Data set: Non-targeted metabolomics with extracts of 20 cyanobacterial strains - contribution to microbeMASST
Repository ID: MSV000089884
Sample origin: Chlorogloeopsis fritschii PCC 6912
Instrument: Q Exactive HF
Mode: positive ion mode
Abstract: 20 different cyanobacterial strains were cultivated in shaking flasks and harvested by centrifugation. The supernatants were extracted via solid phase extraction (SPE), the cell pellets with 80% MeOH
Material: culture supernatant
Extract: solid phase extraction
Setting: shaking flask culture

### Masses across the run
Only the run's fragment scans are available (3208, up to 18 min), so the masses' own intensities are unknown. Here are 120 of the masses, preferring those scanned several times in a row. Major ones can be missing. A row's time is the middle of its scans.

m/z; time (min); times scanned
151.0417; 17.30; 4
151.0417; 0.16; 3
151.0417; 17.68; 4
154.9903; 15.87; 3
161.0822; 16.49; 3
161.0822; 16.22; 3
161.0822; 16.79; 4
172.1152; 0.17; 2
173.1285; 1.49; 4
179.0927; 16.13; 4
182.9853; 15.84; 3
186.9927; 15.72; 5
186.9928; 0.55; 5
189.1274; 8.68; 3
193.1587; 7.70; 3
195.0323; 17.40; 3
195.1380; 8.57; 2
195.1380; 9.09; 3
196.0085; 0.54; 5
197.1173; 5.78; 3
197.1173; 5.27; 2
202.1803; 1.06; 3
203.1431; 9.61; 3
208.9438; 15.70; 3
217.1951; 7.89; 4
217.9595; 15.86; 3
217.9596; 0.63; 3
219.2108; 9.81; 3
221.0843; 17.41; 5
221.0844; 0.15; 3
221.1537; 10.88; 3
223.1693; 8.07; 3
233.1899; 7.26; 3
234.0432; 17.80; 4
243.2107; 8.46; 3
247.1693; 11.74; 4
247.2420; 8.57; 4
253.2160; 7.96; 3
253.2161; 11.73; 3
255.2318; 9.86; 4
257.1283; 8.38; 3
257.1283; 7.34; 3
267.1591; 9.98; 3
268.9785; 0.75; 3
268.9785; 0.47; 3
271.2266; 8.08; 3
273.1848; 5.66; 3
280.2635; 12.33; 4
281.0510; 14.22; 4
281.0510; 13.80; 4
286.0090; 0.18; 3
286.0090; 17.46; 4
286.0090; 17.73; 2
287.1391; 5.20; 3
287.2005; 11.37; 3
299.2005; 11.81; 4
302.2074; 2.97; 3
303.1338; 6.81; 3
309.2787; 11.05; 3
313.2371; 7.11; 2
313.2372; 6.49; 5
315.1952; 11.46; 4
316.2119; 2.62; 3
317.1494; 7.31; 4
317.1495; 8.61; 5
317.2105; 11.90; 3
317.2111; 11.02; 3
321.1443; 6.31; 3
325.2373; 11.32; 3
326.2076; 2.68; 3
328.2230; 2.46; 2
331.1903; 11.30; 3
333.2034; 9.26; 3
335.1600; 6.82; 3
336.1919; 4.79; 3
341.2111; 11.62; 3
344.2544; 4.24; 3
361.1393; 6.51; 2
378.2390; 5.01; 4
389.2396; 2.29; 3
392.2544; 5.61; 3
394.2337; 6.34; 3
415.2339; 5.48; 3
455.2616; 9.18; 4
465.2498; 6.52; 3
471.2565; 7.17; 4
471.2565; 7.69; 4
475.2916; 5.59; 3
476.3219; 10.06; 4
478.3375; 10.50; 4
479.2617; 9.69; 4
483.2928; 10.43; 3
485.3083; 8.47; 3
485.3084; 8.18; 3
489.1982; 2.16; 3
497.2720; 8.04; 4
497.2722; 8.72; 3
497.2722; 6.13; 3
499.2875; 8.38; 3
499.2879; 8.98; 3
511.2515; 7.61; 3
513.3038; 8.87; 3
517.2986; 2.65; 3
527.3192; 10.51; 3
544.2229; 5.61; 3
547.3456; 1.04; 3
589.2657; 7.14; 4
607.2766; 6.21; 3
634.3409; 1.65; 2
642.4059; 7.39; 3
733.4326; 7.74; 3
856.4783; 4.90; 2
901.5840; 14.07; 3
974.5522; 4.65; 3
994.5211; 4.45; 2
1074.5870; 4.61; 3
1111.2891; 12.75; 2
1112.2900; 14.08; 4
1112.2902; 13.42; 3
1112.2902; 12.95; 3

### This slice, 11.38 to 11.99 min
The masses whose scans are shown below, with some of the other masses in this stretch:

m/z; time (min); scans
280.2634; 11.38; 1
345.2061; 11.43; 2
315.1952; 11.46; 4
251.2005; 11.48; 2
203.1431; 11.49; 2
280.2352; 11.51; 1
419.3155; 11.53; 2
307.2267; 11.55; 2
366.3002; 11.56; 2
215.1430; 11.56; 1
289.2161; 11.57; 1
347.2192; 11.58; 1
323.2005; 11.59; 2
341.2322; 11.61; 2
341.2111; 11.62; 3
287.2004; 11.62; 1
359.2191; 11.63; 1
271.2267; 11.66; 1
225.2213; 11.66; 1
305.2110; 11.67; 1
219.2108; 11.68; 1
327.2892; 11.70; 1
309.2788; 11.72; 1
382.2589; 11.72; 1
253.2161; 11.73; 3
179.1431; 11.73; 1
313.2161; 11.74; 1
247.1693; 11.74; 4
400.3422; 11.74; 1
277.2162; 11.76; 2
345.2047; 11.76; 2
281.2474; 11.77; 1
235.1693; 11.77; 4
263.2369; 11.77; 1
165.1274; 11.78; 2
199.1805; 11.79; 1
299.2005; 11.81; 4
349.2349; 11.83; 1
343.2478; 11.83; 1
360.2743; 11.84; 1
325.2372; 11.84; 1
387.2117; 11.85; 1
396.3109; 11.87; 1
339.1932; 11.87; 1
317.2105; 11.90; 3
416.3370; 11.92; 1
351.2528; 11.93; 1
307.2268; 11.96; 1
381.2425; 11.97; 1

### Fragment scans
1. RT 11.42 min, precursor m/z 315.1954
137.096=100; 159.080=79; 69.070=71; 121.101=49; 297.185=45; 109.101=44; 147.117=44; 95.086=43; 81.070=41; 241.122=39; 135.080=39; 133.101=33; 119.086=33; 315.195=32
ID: Putatively 4-Oxoretinoic acid (C20H26O3, [M+H]+): CC(C=CC1=C(C)C(=O)CCC1(C)C)=CC=CC(C)=CC(=O)O.
Peaks: 69.070 C5H9+ | 81.070 C6H9+ | 95.086 C7H11+ | 109.101 C8H13+ | 121.101 C9H13+ | 133.101 C10H13+ | 135.080 C9H11O+ | 137.096 C9H13O+ | 147.117 C11H15+ | 159.080 C11H11O+ | 241.122 C16H17O2+ (loss of C4H10O) | 297.185 C20H25O2+ (loss of H2O) | 315.195 C20H27O3+ precursor

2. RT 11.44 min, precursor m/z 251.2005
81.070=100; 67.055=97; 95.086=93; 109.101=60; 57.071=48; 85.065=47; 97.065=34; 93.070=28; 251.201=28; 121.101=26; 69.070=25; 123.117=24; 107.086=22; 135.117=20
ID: Ion formula C16H27O2+; adduct and structure open. Estimated probability 1.00. Likely class: Fatty Acyls.
Peaks: 57.071 C4H9+ | 67.055 C5H7+ | 69.070 C5H9+ | 81.070 C6H9+ | 85.065 C5H9O+ | 93.070 C7H9+ | 95.086 C7H11+ | 97.065 C6H9O+ | 107.086 C8H11+ | 109.101 C8H13+ | 121.101 C9H13+ | 123.117 C9H15+ | 135.117 C10H15+ | 251.201 C16H27O2+ precursor

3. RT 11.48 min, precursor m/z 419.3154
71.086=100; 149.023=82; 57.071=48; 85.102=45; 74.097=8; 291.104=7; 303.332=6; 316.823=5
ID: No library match. Formula: undetermined. By mass alone: 149.023 C8H5O3+, 85.102 C6H13+, 74.097 C4H12N+, 71.086 C5H11+.

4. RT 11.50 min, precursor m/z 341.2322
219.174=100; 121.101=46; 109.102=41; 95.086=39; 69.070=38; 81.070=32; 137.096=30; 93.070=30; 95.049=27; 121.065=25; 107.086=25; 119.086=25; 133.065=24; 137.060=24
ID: Ion formula C19H33O5+; adduct and structure open. Estimated probability 0.94.
Peaks: 69.070 C5H9+ | 81.070 C6H9+ | 93.070 C7H9+ | 95.049 C6H7O+ | 95.086 C7H11+ | 107.086 C8H11+ | 109.102 C8H13+ | 119.086 C9H11+ | 121.065 C8H9O+ | 121.101 C9H13+ | 133.065 C9H9O+ | 137.060 C8H9O2+ | 137.096 C9H13O+ | 219.174 C15H23O+

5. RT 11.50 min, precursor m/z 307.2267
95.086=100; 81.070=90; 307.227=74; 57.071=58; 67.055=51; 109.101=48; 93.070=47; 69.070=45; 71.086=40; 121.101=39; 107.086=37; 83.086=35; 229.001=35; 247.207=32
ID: Ion formula C19H31O3+; adduct and structure open. Estimated probability 1.00.
Peaks: 57.071 C4H9+ | 67.055 C5H7+ | 69.070 C5H9+ | 71.086 C5H11+ | 81.070 C6H9+ | 83.086 C6H11+ | 93.070 C7H9+ | 95.086 C7H11+ | 107.086 C8H11+ | 109.101 C8H13+ | 121.101 C9H13+ | 247.207 C17H27O+ (loss of C2H4O2) | 307.227 C19H31O3+ precursor

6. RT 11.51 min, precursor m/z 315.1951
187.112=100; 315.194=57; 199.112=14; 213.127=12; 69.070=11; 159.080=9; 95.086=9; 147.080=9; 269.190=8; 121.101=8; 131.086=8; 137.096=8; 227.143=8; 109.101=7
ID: [M+H]+ of C20H26O3. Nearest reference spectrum 1,4a-dimethyl-9-oxo-7-propan-2-yl-3,4,10,10a-tetrahydro-2H-phenanthrene-1-carboxylic acid, CC(C)c1ccc2c(c1)C(=O)CC1C(C)(C(=O)O)CCCC21C; the fit is partial, so an isomer is as likely. (Lipids and lipid-like molecules > Prenol lipids).
Peaks: 69.070 C5H9+ | 109.101 C8H13+ | 131.086 C10H11+ | 147.080 C10H11O+ | 187.112 C13H15O+ | 199.112 C14H15O+ | 213.127 C15H17O+ | 227.143 C16H19O+ (loss of C4H8O2) | 269.190 C19H25O+ (loss of CH2O2) | 315.194 C20H27O3+ precursor

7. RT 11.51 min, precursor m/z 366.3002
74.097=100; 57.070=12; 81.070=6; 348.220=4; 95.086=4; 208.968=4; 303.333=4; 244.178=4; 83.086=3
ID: Ion formula C22H40NO3+; adduct and structure open. Estimated probability 1.00.
Peaks: 57.070 C4H9+ | 74.097 C4H12N+ | 81.070 C6H9+

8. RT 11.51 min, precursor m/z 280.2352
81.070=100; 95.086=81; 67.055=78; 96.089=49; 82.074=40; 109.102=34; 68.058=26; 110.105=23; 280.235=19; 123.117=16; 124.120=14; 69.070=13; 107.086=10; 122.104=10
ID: Ion formula C18H31O2+; adduct and structure open. Estimated probability 0.98. Likely class: Fatty Acyls. What was isolated is the M+1 isotope of that ion.

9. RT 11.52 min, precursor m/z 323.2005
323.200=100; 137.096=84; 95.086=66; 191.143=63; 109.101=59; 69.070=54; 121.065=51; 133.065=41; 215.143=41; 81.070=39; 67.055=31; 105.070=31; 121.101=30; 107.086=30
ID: Ion formula C22H27O2+; adduct and structure open. Estimated probability 0.98.
Peaks: 67.055 C5H7+ | 69.070 C5H9+ | 81.070 C6H9+ | 95.086 C7H11+ | 105.070 C8H9+ | 107.086 C8H11+ | 109.101 C8H13+ | 121.065 C8H9O+ | 121.101 C9H13+ | 133.065 C9H9O+ | 137.096 C9H13O+ | 191.143 C13H19O+ | 215.143 C15H19O+ | 323.200 C22H27O2+ precursor

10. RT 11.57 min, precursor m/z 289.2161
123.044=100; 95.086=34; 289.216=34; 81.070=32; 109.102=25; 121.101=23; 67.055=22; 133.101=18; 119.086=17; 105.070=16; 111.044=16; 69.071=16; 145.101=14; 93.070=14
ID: Ion formula C19H29O2+; adduct and structure open. Estimated probability 0.99.
Peaks: 67.055 C5H7+ | 69.071 C5H9+ | 81.070 C6H9+ | 93.070 C7H9+ | 95.086 C7H11+ | 105.070 C8H9+ | 109.102 C8H13+ | 111.044 C6H7O2+ | 119.086 C9H11+ | 121.101 C9H13+ | 123.044 C7H7O2+ | 133.101 C10H13+ | 145.101 C11H13+ | 289.216 C19H29O2+ precursor

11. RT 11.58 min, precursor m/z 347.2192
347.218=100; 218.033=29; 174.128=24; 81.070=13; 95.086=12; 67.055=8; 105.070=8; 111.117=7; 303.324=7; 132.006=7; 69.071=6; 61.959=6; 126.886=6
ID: Ion formula C19H32NaO4+; adduct and structure open. This ion alone may not settle the call.

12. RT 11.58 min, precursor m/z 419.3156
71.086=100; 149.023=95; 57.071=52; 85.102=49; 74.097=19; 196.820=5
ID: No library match. Formula: undetermined. By mass alone: 149.023 C8H5O3+, 85.102 C6H13+, 74.097 C4H12N+, 71.086 C5H11+.

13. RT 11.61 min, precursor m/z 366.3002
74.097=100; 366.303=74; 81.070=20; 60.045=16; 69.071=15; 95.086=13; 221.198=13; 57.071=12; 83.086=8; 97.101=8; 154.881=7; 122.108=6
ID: Ion formula C22H40NO3+; adduct and structure open. Estimated probability 1.00.
Peaks: 57.071 C4H9+ | 60.045 C2H6NO+ | 69.071 C5H9+ | 74.097 C4H12N+ | 81.070 C6H9+ | 83.086 C6H11+ | 95.086 C7H11+ | 97.101 C7H13+ | 366.303 C22H40NO3+ precursor

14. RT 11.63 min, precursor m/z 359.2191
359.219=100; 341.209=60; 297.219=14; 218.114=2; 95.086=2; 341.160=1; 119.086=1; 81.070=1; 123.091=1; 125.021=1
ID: Likely CC(C)=CCCC(=CCCC(C)=CCCC(=CCO)CO)C(=O)O (C20H32O4, [M+Na]+).

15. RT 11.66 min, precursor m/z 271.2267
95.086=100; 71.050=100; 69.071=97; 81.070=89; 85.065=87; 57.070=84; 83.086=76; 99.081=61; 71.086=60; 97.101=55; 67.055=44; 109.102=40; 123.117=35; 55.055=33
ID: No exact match. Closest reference: FA 18:2;O ([M+H]+ 297.2424), shifted by -26.0157 (-C2H2). So [M+H]+ of C16H30O3. Most simply C2H2 fewer, position undetermined. The formula is firmer than the structure.
Peaks: 55.055 C4H7+ | 57.070 C4H9+ | 67.055 C5H7+ | 69.071 C5H9+ | 71.050 C4H7O+ | 71.086 C5H11+ | 81.070 C6H9+ | 83.086 C6H11+ | 85.065 C5H9O+ | 95.086 C7H11+ | 97.101 C7H13+ | 99.081 C6H11O+ | 109.102 C8H13+ | 123.117 C9H15+

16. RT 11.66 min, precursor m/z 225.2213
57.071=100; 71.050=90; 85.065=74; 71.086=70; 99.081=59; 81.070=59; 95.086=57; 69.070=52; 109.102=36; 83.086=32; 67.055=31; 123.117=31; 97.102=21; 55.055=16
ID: Ion formula C15H29O+; adduct and structure open. Estimated probability 1.00.
Peaks: 55.055 C4H7+ | 57.071 C4H9+ | 67.055 C5H7+ | 69.070 C5H9+ | 71.050 C4H7O+ | 71.086 C5H11+ | 81.070 C6H9+ | 83.086 C6H11+ | 85.065 C5H9O+ | 95.086 C7H11+ | 97.102 C7H13+ | 99.081 C6H11O+ | 109.102 C8H13+ | 123.117 C9H15+

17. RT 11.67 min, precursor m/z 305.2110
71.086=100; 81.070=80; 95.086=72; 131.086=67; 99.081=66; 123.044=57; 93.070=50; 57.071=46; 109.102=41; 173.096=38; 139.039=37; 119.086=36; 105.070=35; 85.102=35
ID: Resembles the [M+H-H2O]+ spectrum of FA 18:3;O (m/z 277.2162); the precursor differs by +CO. Ion formula C19H29O3+. The formula is firmer than the structure.
Peaks: 57.071 C4H9+ | 71.086 C5H11+ | 81.070 C6H9+ | 85.102 C6H13+ | 93.070 C7H9+ | 95.086 C7H11+ | 99.081 C6H11O+ | 105.070 C8H9+ | 109.102 C8H13+ | 119.086 C9H11+ | 123.044 C7H7O2+ | 131.086 C10H11+ | 173.096 C12H13O+

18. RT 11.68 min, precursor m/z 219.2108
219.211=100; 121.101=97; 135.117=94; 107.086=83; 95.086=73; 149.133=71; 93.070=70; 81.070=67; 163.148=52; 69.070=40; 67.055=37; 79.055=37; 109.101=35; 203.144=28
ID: Ion formula C16H27+; adduct and structure open. Estimated probability 1.00.
Peaks: 67.055 C5H7+ | 69.070 C5H9+ | 79.055 C6H7+ | 81.070 C6H9+ | 93.070 C7H9+ | 95.086 C7H11+ | 107.086 C8H11+ | 109.101 C8H13+ | 121.101 C9H13+ (loss of C7H14) | 135.117 C10H15+ (loss of C6H12) | 149.133 C11H17+ (loss of C5H10) | 163.148 C12H19+ (loss of C4H8) | 219.211 C16H27+ precursor

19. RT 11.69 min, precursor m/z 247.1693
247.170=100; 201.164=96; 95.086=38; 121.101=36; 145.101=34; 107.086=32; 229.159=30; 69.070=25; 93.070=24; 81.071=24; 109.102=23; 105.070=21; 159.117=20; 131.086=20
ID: Ion C16H23O2+, likely [M+H]+ of C16H22O2; structure open. Estimated probability 0.83.
Peaks: 69.070 C5H9+ | 81.071 C6H9+ | 93.070 C7H9+ | 95.086 C7H11+ | 105.070 C8H9+ | 107.086 C8H11+ | 109.102 C8H13+ | 121.101 C9H13+ | 131.086 C10H11+ | 145.101 C11H13+ | 159.117 C12H15+ (loss of C4H8O2) | 201.164 C15H21+ (loss of CH2O2) | 229.159 C16H21O+ (loss of H2O) | 247.170 C16H23O2+ precursor

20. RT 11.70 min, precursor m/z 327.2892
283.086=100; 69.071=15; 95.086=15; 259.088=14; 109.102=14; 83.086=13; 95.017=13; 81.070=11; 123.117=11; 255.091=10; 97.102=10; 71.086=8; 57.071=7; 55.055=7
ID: Ion formula C20H39O3+; adduct and structure open. Some main peaks are unassigned, so the spectrum may be mixed.

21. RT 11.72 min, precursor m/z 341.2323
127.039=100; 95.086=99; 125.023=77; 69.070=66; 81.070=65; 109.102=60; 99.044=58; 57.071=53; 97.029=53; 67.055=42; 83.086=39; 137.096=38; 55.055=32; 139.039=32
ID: Ion formula probably C19H33O5+. Estimated probability 0.80.
Peaks: 55.055 C4H7+ | 57.071 C4H9+ | 67.055 C5H7+ | 69.070 C5H9+ | 81.070 C6H9+ | 83.086 C6H11+ | 95.086 C7H11+ | 97.029 C5H5O2+ | 99.044 C5H7O2+ | 109.102 C8H13+ | 125.023 C6H5O3+ | 127.039 C6H7O3+ | 137.096 C9H13O+ | 139.039 C7H7O3+

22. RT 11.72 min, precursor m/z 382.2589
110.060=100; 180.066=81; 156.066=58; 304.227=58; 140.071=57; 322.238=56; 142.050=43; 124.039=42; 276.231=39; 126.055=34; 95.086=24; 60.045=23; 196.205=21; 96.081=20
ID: Ion formula C21H36NO5+; adduct and structure open. Estimated probability 0.95.
Peaks: 60.045 C2H6NO+ | 95.086 C7H11+ | 96.081 C6H10N+ | 110.060 C6H8NO+ | 124.039 C6H6NO2+ | 126.055 C6H8NO2+ | 140.071 C7H10NO2+ | 142.050 C6H8NO3+ | 156.066 C7H10NO3+ | 180.066 C9H10NO3+ | 304.227 C19H30NO2+ (loss of C2H6O3) | 322.238 C19H32NO3+ (loss of C2H4O2)

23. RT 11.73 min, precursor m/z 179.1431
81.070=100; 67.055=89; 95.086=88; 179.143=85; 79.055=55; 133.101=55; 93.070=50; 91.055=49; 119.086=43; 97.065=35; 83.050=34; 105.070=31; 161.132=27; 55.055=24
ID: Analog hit: FA 18:2 | [M+H-H2O]+ | delta -84.0939 | -C6H12. That gives C12H19O+.
Peaks: 55.055 C4H7+ | 67.055 C5H7+ | 79.055 C6H7+ | 81.070 C6H9+ (loss of C6H10O) | 83.050 C5H7O+ (loss of C7H12) | 91.055 C7H7+ (loss of C5H12O) | 93.070 C7H9+ (loss of C5H10O) | 95.086 C7H11+ (loss of C5H8O) | 97.065 C6H9O+ (loss of C6H10) | 105.070 C8H9+ (loss of C4H10O) | 119.086 C9H11+ (loss of C3H8O) | 133.101 C10H13+ (loss of C2H6O) | 161.132 C12H17+ (loss of H2O) | 179.143 C12H19O+ precursor

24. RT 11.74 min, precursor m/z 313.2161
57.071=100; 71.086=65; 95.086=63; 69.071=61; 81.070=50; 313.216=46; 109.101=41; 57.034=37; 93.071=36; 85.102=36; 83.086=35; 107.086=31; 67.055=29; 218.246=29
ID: Ion formula C21H29O2+; adduct and structure open. Estimated probability 0.99.
Peaks: 57.034 C3H5O+ | 57.071 C4H9+ | 67.055 C5H7+ | 69.071 C5H9+ | 71.086 C5H11+ | 81.070 C6H9+ | 83.086 C6H11+ | 85.102 C6H13+ | 93.071 C7H9+ | 95.086 C7H11+ | 107.086 C8H11+ | 109.101 C8H13+ | 313.216 C21H29O2+ precursor

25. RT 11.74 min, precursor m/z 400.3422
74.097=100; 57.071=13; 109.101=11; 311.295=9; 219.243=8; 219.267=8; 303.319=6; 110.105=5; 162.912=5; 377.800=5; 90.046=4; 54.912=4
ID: Ion formula C23H46NO4+; adduct and structure open. Estimated probability 0.99.
Peaks: 57.071 C4H9+ | 74.097 C4H12N+ | 109.101 C8H13+ | 311.295 C20H39O2+ (loss of C3H7NO2)

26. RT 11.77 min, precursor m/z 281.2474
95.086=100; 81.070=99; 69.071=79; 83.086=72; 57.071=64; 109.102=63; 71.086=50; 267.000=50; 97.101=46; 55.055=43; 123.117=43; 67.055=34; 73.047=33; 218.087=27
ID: Ion formula C18H33O2+; adduct and structure open. Estimated probability 1.00. Likely class: Fatty Acyls.
Peaks: 55.055 C4H7+ | 57.071 C4H9+ | 67.055 C5H7+ | 69.071 C5H9+ | 71.086 C5H11+ | 81.070 C6H9+ | 83.086 C6H11+ | 95.086 C7H11+ | 97.101 C7H13+ | 109.102 C8H13+ | 123.117 C9H15+

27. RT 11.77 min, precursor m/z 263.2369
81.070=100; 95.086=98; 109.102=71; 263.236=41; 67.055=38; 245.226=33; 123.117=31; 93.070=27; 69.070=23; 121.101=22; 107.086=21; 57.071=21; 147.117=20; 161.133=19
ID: Ion formula C18H31O+; adduct and structure open. Estimated probability 1.00. Likely class: Fatty Acyls.
Peaks: 57.071 C4H9+ | 67.055 C5H7+ | 69.070 C5H9+ | 81.070 C6H9+ | 93.070 C7H9+ | 95.086 C7H11+ | 107.086 C8H11+ | 109.102 C8H13+ | 121.101 C9H13+ | 123.117 C9H15+ | 147.117 C11H15+ | 161.133 C12H17+ | 263.236 C18H31O+ precursor

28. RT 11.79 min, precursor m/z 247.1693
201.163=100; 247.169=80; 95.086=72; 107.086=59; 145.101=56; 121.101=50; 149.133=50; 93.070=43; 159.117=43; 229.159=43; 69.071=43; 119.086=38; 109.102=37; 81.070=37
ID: Ion formula C16H23O2+; adduct and structure open. Estimated probability 1.00.
Peaks: 69.071 C5H9+ | 81.070 C6H9+ | 93.070 C7H9+ | 95.086 C7H11+ | 107.086 C8H11+ | 109.102 C8H13+ | 119.086 C9H11+ | 121.101 C9H13+ | 145.101 C11H13+ | 149.133 C11H17+ (loss of C5H6O2) | 159.117 C12H15+ (loss of C4H8O2) | 201.163 C15H21+ (loss of CH2O2) | 229.159 C16H21O+ (loss of H2O) | 247.169 C16H23O2+ precursor

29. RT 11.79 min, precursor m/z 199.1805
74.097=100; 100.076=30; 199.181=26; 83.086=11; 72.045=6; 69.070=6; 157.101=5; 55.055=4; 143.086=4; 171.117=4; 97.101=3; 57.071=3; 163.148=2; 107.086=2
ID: Ion C11H23N2O+, likely [M+H]+ of C11H22N2O; structure open. Estimated probability 0.94. Likely class: Organic carbonic acids and derivatives.
Peaks: 55.055 C4H7+ | 69.070 C5H9+ | 72.045 C3H6NO+ | 74.097 C4H12N+ | 83.086 C6H11+ | 100.076 C5H10NO+ (loss of C6H13N) | 199.181 C11H23N2O+ precursor
Chance of each structure for C11H22N2O [M+H]+: 3-cyclohexyl-1,1-diethylurea, CCN(CC)C(=O)NC1CCCCC1 0.20 | other 0.80

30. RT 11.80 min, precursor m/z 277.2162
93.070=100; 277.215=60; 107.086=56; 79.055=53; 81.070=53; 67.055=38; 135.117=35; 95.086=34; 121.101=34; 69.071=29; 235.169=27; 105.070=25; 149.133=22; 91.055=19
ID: Ion formula C18H29O2+; adduct and structure open. Estimated probability 1.00.
Peaks: 67.055 C5H7+ | 69.071 C5H9+ | 79.055 C6H7+ | 81.070 C6H9+ | 91.055 C7H7+ | 93.070 C7H9+ | 95.086 C7H11+ | 105.070 C8H9+ | 107.086 C8H11+ | 121.101 C9H13+ | 135.117 C10H15+ | 149.133 C11H17+ | 235.169 C15H23O2+ (loss of C3H6) | 277.215 C18H29O2+ precursor

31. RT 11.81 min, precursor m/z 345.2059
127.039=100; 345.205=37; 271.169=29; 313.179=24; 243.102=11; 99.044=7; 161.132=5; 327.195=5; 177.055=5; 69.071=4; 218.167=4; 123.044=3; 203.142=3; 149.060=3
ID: Ion formula C21H29O4+; adduct and structure open. Estimated probability 0.99.
Peaks: 99.044 C5H7O2+ | 127.039 C6H7O3+ | 161.132 C12H17+ | 177.055 C10H9O3+ | 243.102 C15H15O3+ | 271.169 C18H23O2+ (loss of C3H6O2) | 345.205 C21H29O4+ precursor

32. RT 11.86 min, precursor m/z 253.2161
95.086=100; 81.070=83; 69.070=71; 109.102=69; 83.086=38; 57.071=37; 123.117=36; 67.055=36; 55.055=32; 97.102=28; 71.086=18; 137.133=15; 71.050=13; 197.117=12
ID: Appears at about the same time as scan 15, and the two masses fit one molecule, C16H30O3, as [M+H]+ there and [M+H-H2O]+ here. The ion is then C16H29O2+.
Peaks: 55.055 C4H7+ | 57.071 C4H9+ | 67.055 C5H7+ | 69.070 C5H9+ | 71.050 C4H7O+ | 71.086 C5H11+ | 81.070 C6H9+ | 83.086 C6H11+ | 95.086 C7H11+ | 97.102 C7H13+ | 109.102 C8H13+ | 123.117 C9H15+ | 137.133 C10H17+

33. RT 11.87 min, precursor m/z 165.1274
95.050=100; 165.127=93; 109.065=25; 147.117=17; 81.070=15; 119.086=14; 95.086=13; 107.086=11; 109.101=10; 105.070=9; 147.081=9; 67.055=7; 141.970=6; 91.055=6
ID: Ion formula C11H17O+; adduct and structure open. Estimated probability 1.00.
Peaks: 67.055 C5H7+ (loss of C6H10O) | 81.070 C6H9+ (loss of C5H8O) | 91.055 C7H7+ (loss of C4H10O) | 95.050 C6H7O+ (loss of C5H10) | 95.086 C7H11+ (loss of C4H6O) | 105.070 C8H9+ (loss of C3H8O) | 107.086 C8H11+ (loss of C3H6O) | 109.065 C7H9O+ (loss of C4H8) | 109.101 C8H13+ (loss of C3H4O) | 119.086 C9H11+ (loss of C2H6O) | 147.117 C11H15+ (loss of H2O) | 165.127 C11H17O+ precursor

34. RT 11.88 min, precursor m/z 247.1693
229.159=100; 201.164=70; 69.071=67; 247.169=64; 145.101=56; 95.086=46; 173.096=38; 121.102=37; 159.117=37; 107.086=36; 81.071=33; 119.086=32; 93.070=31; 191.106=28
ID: Ion formula C16H23O2+; adduct and structure open. Estimated probability 0.99.
Peaks: 69.071 C5H9+ | 81.071 C6H9+ | 93.070 C7H9+ | 95.086 C7H11+ | 107.086 C8H11+ | 119.086 C9H11+ | 121.102 C9H13+ | 145.101 C11H13+ | 159.117 C12H15+ (loss of C4H8O2) | 173.096 C12H13O+ (loss of C4H10O) | 191.106 C12H15O2+ (loss of C4H8) | 201.164 C15H21+ (loss of CH2O2) | 229.159 C16H21O+ (loss of H2O) | 247.169 C16H23O2+ precursor

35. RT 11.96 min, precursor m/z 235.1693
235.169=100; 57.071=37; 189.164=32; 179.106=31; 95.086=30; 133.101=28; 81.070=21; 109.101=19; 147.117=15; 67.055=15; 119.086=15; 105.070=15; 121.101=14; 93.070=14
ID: Ion C15H23O2+, likely [M+H]+ of C15H22O2; structure open. Estimated probability 0.95.
Peaks: 57.071 C4H9+ | 67.055 C5H7+ | 81.070 C6H9+ | 93.070 C7H9+ | 95.086 C7H11+ | 105.070 C8H9+ | 109.101 C8H13+ | 119.086 C9H11+ | 121.101 C9H13+ | 133.101 C10H13+ | 147.117 C11H15+ (loss of C4H8O2) | 179.106 C11H15O2+ (loss of C4H8) | 189.164 C14H21+ (loss of CH2O2) | 235.169 C15H23O2+ precursor
Chance of each structure for C15H22O2 [M+H]+: 3,5-Ditert-butyl-4-hydroxybenzaldehyde, CC(C)(C)c1cc(C=O)cc(C(C)(C)C)c1O 0.11 | 3,5-Di-tert-butylsalicylaldehyde, CC(C)(C)c1cc(C=O)c(O)c(C(C)(C)C)c1 0.11 | 3,5-Di-tert-butylbenzoic acid, CC(C)(C)c1cc(C(=O)O)cc(C(C)(C)C)c1 0.04 | other 0.74

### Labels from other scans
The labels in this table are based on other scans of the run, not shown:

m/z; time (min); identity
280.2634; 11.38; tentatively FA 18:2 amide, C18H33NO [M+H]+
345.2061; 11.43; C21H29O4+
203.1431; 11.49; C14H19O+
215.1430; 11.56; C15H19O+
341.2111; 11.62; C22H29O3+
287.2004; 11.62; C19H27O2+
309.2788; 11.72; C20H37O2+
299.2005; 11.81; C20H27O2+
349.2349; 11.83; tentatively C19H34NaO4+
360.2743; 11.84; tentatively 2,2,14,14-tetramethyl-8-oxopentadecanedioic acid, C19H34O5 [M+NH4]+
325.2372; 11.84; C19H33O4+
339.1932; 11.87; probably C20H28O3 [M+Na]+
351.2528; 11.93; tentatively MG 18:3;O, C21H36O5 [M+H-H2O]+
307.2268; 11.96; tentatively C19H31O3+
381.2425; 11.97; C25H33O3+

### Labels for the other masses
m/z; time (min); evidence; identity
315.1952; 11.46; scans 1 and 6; putatively 4-Oxoretinoic acid, C20H26O3 [M+H]+
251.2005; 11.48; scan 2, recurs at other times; C16H27O2+ (perhaps background, or a peak's tail)
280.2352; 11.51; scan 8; perhaps an isotope peak of C18H31O2+
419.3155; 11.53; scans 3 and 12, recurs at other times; unknown (perhaps background, or a peak's tail)
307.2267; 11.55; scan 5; C19H31O3+
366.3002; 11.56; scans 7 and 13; C22H40NO3+
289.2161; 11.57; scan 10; C19H29O2+
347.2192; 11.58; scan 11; probably C19H32NaO4+
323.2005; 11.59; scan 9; C22H27O2+
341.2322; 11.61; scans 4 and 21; C19H33O5+
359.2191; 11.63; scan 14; likely CC(C)=CCCC(=CCCC(C)=CCCC(=CCO)CO)C(=O)O, C20H32O4 [M+Na]+
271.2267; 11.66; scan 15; probably C16H30O3 [M+H]+
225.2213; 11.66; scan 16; C15H29O+
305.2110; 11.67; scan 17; C19H29O3+
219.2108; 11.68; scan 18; C16H27+
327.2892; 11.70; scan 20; probably C20H39O3+ (the spectrum may be mixed)
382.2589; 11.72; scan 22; C21H36NO5+
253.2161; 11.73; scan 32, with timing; probably [M+H-H2O]+ of the molecule that gives 271.2267 (C16H30O3)
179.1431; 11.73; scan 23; C12H19O+
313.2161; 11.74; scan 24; C21H29O2+
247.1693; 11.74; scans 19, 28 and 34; probably C16H22O2 [M+H]+
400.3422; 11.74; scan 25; C23H46NO4+
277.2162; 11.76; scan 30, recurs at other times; C18H29O2+ (perhaps background, or a peak's tail)
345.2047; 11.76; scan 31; C21H29O4+
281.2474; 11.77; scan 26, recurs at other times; C18H33O2+ (perhaps background, or a peak's tail)
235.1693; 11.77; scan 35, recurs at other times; probably C15H22O2 [M+H]+ (perhaps background, or a peak's tail)
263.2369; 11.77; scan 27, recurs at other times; C18H31O+ (perhaps background, or a peak's tail)
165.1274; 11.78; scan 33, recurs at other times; C11H17O+ (perhaps background, or a peak's tail)
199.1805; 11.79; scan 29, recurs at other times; probably C11H22N2O [M+H]+ (perhaps background, or a peak's tail)
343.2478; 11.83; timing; probably [M+H]+ of the molecule that gives 360.2743 (C19H34O5)
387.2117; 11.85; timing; probably [M+2Na-H]+ of the molecule that gives 360.2743 (C19H34O5)
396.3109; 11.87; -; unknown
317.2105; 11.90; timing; probably [M+H]+ of the molecule that gives 339.1932 (C20H28O3)
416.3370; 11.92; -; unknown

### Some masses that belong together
- At 11.66 min, 2 masses probably come from one molecule, C16H30O3: 271.2267 [M+H]+ and 253.2161 [M+H-H2O]+.
- At 11.84 min, 3 masses probably come from one molecule, tentatively 2,2,14,14-tetramethyl-8-oxopentadecanedioic acid (C19H34O5): 360.2743 [M+NH4]+, 343.2478 [M+H]+ and 387.2117 [M+2Na-H]+.
- At 11.87 min, 2 masses probably come from one molecule, C20H28O3: 339.1932 [M+Na]+ and 317.2105 [M+H]+.